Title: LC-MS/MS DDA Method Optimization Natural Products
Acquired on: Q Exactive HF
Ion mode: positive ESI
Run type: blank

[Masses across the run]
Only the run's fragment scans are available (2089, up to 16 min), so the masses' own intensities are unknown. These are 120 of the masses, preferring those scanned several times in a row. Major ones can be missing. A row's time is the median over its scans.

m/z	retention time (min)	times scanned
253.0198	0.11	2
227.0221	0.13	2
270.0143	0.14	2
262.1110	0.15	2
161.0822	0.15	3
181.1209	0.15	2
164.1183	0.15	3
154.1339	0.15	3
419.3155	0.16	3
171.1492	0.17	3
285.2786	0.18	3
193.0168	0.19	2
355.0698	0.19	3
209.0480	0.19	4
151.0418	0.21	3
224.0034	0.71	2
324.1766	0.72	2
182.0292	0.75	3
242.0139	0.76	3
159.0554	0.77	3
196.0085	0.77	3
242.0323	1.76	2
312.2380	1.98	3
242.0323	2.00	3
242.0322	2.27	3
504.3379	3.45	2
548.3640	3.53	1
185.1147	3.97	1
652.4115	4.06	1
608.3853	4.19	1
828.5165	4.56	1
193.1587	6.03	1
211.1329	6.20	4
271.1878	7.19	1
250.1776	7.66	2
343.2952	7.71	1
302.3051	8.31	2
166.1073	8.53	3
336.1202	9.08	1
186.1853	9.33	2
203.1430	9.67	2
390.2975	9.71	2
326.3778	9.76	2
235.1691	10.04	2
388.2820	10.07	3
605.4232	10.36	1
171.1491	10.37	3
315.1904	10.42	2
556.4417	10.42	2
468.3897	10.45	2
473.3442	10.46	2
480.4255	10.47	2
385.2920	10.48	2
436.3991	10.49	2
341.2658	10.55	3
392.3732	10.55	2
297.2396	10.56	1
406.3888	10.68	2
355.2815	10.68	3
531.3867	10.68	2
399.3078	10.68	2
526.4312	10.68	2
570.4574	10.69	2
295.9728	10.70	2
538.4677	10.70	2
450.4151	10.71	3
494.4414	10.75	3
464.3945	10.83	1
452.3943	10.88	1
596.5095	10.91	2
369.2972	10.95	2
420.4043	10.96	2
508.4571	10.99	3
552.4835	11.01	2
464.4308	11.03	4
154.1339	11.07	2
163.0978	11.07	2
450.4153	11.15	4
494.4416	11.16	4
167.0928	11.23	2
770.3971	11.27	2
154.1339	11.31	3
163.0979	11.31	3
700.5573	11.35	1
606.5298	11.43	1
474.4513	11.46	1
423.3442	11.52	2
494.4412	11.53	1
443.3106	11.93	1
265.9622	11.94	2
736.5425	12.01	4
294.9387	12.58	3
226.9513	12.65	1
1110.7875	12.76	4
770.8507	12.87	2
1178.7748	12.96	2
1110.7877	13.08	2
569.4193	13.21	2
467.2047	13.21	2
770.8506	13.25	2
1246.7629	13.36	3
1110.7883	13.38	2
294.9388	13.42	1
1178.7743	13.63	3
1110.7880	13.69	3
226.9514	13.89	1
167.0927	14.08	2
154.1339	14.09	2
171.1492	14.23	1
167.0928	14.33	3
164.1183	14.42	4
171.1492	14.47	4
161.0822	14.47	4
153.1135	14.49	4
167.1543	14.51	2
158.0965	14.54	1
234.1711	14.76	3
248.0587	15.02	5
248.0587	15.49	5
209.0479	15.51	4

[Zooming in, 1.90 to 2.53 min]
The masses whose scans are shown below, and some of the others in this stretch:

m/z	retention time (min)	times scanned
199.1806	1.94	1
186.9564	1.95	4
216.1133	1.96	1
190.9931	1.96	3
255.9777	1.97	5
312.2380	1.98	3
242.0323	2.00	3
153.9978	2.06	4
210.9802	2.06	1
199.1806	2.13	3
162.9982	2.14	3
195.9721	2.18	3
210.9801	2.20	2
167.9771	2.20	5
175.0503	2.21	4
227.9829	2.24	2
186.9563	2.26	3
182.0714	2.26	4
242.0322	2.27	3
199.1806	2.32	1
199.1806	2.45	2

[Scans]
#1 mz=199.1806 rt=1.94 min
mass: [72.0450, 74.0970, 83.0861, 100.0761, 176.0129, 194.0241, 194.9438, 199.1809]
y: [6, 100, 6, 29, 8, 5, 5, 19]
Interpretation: Likely formula C11H22N2O ([M+H]+, ion C11H23N2O+). Confidence 0.95. Likely class: Organic carbonic acids and derivatives.
Candidates for C11H22N2O [M+H]+, with the chance of each: 20% 3-cyclohexyl-1,1-diethylurea, CCN(CC)C(=O)NC1CCCCC1 | 80% not listed
Peak assignments: 72.0450 C3H6NO+ | 74.0970 C4H12N+ | 83.0861 C6H11+ | 100.0761 C5H10NO+ | 199.1809 precursor

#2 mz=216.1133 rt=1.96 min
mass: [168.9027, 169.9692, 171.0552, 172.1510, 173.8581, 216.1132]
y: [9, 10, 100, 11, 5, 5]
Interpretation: Likely formula C12H13N3O ([M+H]+, ion C12H14N3O+). Confidence 0.84.
Peak assignments: 171.0552 C10H7N2O+ | 216.1132 precursor

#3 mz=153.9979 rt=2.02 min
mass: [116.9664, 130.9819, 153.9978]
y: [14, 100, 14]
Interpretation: Likely inorganic or metal-containing ion. Confidence 0.80.

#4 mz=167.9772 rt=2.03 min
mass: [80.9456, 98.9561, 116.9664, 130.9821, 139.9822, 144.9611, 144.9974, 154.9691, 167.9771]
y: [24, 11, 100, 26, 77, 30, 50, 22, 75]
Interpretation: Likely inorganic or metal-containing ion. Confidence 0.80.

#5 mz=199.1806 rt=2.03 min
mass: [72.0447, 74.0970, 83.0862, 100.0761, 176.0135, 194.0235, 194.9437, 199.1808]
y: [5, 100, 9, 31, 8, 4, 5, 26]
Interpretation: Likely formula C11H22N2O ([M+H]+, ion C11H23N2O+). Confidence 0.95. Likely class: Organic carbonic acids and derivatives.
Candidates for C11H22N2O [M+H]+, with the chance of each: 20% 3-cyclohexyl-1,1-diethylurea, CCN(CC)C(=O)NC1CCCCC1 | 80% not listed
Peak assignments: 72.0447 C3H6NO+ | 74.0970 C4H12N+ | 83.0862 C6H11+ | 100.0761 C5H10NO+ | 199.1808 precursor

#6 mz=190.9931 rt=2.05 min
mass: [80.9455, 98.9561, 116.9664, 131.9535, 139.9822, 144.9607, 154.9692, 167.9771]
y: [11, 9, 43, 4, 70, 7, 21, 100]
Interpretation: Likely inorganic or metal-containing ion. Confidence 0.80.

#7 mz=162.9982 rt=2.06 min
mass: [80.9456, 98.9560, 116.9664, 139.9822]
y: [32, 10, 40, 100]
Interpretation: Likely inorganic or metal-containing ion. Confidence 0.80.

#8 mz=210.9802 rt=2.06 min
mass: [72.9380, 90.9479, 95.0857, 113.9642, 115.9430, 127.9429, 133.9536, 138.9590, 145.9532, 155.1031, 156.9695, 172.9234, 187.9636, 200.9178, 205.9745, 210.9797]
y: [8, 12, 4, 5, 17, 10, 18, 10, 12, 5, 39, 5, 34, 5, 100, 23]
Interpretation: Likely inorganic or metal-containing ion. Confidence 0.80.

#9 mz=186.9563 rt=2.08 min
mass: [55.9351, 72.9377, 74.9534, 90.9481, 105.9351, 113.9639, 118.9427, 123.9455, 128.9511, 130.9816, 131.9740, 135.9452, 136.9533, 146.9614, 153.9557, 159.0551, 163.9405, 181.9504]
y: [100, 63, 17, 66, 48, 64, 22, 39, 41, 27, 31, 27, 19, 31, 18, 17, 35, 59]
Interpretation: Likely inorganic or metal-containing ion. Confidence 0.80.

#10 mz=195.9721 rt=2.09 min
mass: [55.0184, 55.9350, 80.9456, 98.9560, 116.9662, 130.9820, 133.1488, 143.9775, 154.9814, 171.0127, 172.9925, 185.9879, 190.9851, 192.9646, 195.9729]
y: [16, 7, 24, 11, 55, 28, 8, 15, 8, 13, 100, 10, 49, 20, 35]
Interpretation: Likely inorganic or metal-containing ion. Confidence 0.80.

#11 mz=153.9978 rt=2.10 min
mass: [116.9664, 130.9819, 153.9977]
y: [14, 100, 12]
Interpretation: Likely inorganic or metal-containing ion. Confidence 0.80.

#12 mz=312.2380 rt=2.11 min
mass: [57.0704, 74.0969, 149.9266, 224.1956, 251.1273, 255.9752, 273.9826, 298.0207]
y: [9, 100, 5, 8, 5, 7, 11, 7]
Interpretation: Unassigned.

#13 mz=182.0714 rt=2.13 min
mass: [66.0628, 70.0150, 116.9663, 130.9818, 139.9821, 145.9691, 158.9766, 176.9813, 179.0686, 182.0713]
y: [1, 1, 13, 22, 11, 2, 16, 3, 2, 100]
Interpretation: Likely inorganic or metal-containing ion. Confidence 0.80.

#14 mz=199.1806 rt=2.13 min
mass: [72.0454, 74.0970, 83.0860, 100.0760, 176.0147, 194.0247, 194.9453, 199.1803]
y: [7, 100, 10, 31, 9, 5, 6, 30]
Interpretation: Likely formula C11H22N2O ([M+H]+, ion C11H23N2O+). Confidence 0.93. Likely class: Organic carbonic acids and derivatives.
Candidates for C11H22N2O [M+H]+, with the chance of each: 20% 3-cyclohexyl-1,1-diethylurea, CCN(CC)C(=O)NC1CCCCC1 | 80% not listed
Peak assignments: 72.0454 C3H6NO+ | 74.0970 C4H12N+ | 83.0860 C6H11+ | 100.0760 C5H10NO+ | 199.1803 precursor

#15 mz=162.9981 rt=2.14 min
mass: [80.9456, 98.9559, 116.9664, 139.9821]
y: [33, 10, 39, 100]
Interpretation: Likely inorganic or metal-containing ion. Confidence 0.80.

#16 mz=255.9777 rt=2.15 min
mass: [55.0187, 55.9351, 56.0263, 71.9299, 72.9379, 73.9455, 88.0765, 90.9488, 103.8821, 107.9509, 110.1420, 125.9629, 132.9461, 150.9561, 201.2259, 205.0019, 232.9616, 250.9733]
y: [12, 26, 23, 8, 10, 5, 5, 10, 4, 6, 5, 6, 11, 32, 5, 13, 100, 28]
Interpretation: Likely inorganic or metal-containing ion. Confidence 0.80.

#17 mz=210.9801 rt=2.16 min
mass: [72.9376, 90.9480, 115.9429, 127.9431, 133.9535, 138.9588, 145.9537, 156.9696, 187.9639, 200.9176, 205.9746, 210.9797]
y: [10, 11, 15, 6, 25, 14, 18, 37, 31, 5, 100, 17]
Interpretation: Likely inorganic or metal-containing ion. Confidence 0.80.

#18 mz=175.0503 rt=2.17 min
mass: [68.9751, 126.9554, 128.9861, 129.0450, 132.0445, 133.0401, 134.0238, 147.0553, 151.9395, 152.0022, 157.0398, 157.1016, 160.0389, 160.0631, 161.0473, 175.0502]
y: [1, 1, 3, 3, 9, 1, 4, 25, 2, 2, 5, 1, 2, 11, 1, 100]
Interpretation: [M+H]+ of C9H6N2O2, probably Toluene diisocyanate, Cc1ccc(N=C=O)cc1N=C=O. Confidence 0.73.
Candidates for C9H6N2O2 [M+H]+, with the chance of each: 73% Toluene diisocyanate, Cc1ccc(N=C=O)cc1N=C=O | 11% toluene 2,6-diisocyanate, Cc1c(N=C=O)cccc1N=C=O | 16% not listed
Peak assignments: 129.0450 C8H5N2+ | 132.0445 C8H6NO+ | 133.0401 C7H5N2O+ | 134.0238 C7H4NO2+ | 147.0553 C8H7N2O+ | 157.0398 C9H5N2O+ | 175.0502 precursor

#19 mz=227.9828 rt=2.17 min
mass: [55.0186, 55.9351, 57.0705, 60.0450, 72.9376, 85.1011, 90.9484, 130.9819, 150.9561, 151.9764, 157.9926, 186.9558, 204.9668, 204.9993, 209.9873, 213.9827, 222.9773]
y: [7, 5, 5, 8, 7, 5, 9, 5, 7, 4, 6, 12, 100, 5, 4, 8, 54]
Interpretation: Likely inorganic or metal-containing ion. Confidence 0.80.

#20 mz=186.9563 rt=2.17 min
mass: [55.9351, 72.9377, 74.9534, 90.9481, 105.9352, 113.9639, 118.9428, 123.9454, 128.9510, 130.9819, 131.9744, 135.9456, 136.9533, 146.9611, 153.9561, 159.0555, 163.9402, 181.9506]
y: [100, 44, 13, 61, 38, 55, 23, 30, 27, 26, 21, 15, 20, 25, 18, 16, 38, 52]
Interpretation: Likely inorganic or metal-containing ion. Confidence 0.80.

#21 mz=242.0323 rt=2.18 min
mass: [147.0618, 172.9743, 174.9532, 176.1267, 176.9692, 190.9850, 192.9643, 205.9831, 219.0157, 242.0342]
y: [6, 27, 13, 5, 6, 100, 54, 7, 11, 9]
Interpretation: Likely inorganic or metal-containing ion. Confidence 0.80.

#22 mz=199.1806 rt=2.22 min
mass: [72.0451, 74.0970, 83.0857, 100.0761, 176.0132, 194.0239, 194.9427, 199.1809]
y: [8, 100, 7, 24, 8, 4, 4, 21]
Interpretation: Likely formula C11H22N2O ([M+H]+, ion C11H23N2O+). Confidence 0.95. Likely class: Organic carbonic acids and derivatives.
Candidates for C11H22N2O [M+H]+, with the chance of each: 20% 3-cyclohexyl-1,1-diethylurea, CCN(CC)C(=O)NC1CCCCC1 | 80% not listed
Peak assignments: 72.0451 C3H6NO+ | 74.0970 C4H12N+ | 83.0857 C6H11+ | 100.0761 C5H10NO+ | 199.1809 precursor

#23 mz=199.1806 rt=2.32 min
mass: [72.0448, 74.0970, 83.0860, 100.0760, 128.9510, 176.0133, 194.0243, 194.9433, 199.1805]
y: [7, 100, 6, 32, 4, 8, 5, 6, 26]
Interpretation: Likely formula C11H22N2O ([M+H]+, ion C11H23N2O+). Confidence 0.95. Likely class: Organic carbonic acids and derivatives.
Candidates for C11H22N2O [M+H]+, with the chance of each: 20% 3-cyclohexyl-1,1-diethylurea, CCN(CC)C(=O)NC1CCCCC1 | 80% not listed
Peak assignments: 72.0448 C3H6NO+ | 74.0970 C4H12N+ | 83.0860 C6H11+ | 100.0760 C5H10NO+ | 199.1805 precursor

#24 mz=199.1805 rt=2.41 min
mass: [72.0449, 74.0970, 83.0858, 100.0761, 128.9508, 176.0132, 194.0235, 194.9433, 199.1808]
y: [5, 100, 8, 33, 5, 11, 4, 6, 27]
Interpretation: Likely formula C11H22N2O ([M+H]+, ion C11H23N2O+). Confidence 0.96. Likely class: Organic carbonic acids and derivatives.
Candidates for C11H22N2O [M+H]+, with the chance of each: 45% 3-cyclohexyl-1,1-diethylurea, CCN(CC)C(=O)NC1CCCCC1 | 55% not listed
Peak assignments: 72.0449 C3H6NO+ | 74.0970 C4H12N+ | 83.0858 C6H11+ | 100.0761 C5H10NO+ | 199.1808 precursor

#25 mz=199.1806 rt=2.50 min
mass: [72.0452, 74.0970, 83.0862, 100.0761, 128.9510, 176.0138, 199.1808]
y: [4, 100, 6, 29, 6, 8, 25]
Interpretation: Likely formula C11H22N2O ([M+H]+, ion C11H23N2O+). Confidence 0.94. Likely class: Organic carbonic acids and derivatives.
Candidates for C11H22N2O [M+H]+, with the chance of each: 20% 3-cyclohexyl-1,1-diethylurea, CCN(CC)C(=O)NC1CCCCC1 | 80% not listed
Peak assignments: 72.0452 C3H6NO+ | 74.0970 C4H12N+ | 83.0862 C6H11+ | 100.0761 C5H10NO+ | 199.1808 precursor

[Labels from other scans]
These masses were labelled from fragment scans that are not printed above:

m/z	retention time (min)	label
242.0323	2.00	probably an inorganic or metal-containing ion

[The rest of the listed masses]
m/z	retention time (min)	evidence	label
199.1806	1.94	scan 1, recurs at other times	probably C11H22N2O [M+H]+ (perhaps background, or a peak's tail)
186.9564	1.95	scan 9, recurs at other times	probably an inorganic or metal-containing ion (perhaps background, or a peak's tail)
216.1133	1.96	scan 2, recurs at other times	probably C12H13N3O [M+H]+ (perhaps background, or a peak's tail)
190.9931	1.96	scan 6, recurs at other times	probably an inorganic or metal-containing ion (perhaps background, or a peak's tail)
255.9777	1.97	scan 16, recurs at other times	probably an inorganic or metal-containing ion (perhaps background, or a peak's tail)
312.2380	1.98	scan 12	not assigned
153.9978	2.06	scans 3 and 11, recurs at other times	probably an inorganic or metal-containing ion (perhaps background, or a peak's tail)
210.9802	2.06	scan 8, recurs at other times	probably an inorganic or metal-containing ion (perhaps background, or a peak's tail)
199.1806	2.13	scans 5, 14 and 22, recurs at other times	probably C11H22N2O [M+H]+ (perhaps background, or a peak's tail)
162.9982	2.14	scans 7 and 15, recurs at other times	probably an inorganic or metal-containing ion (perhaps background, or a peak's tail)
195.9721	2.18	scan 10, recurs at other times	probably an inorganic or metal-containing ion (perhaps background, or a peak's tail)
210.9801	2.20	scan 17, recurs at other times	probably an inorganic or metal-containing ion (perhaps background, or a peak's tail)
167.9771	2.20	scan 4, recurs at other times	probably an inorganic or metal-containing ion (perhaps background, or a peak's tail)
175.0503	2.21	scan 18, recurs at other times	likely Toluene diisocyanate, C9H6N2O2 [M+H]+, usually a lab contaminant (perhaps background, or a peak's tail)
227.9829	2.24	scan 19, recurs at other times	probably an inorganic or metal-containing ion (perhaps background, or a peak's tail)
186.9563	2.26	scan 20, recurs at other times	probably an inorganic or metal-containing ion (perhaps background, or a peak's tail)
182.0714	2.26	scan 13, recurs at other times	probably an inorganic or metal-containing ion (perhaps background, or a peak's tail)
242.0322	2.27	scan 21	probably an inorganic or metal-containing ion
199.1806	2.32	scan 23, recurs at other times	probably C11H22N2O [M+H]+ (perhaps background, or a peak's tail)
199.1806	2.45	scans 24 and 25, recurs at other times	probably C11H22N2O [M+H]+ (perhaps background, or a peak's tail)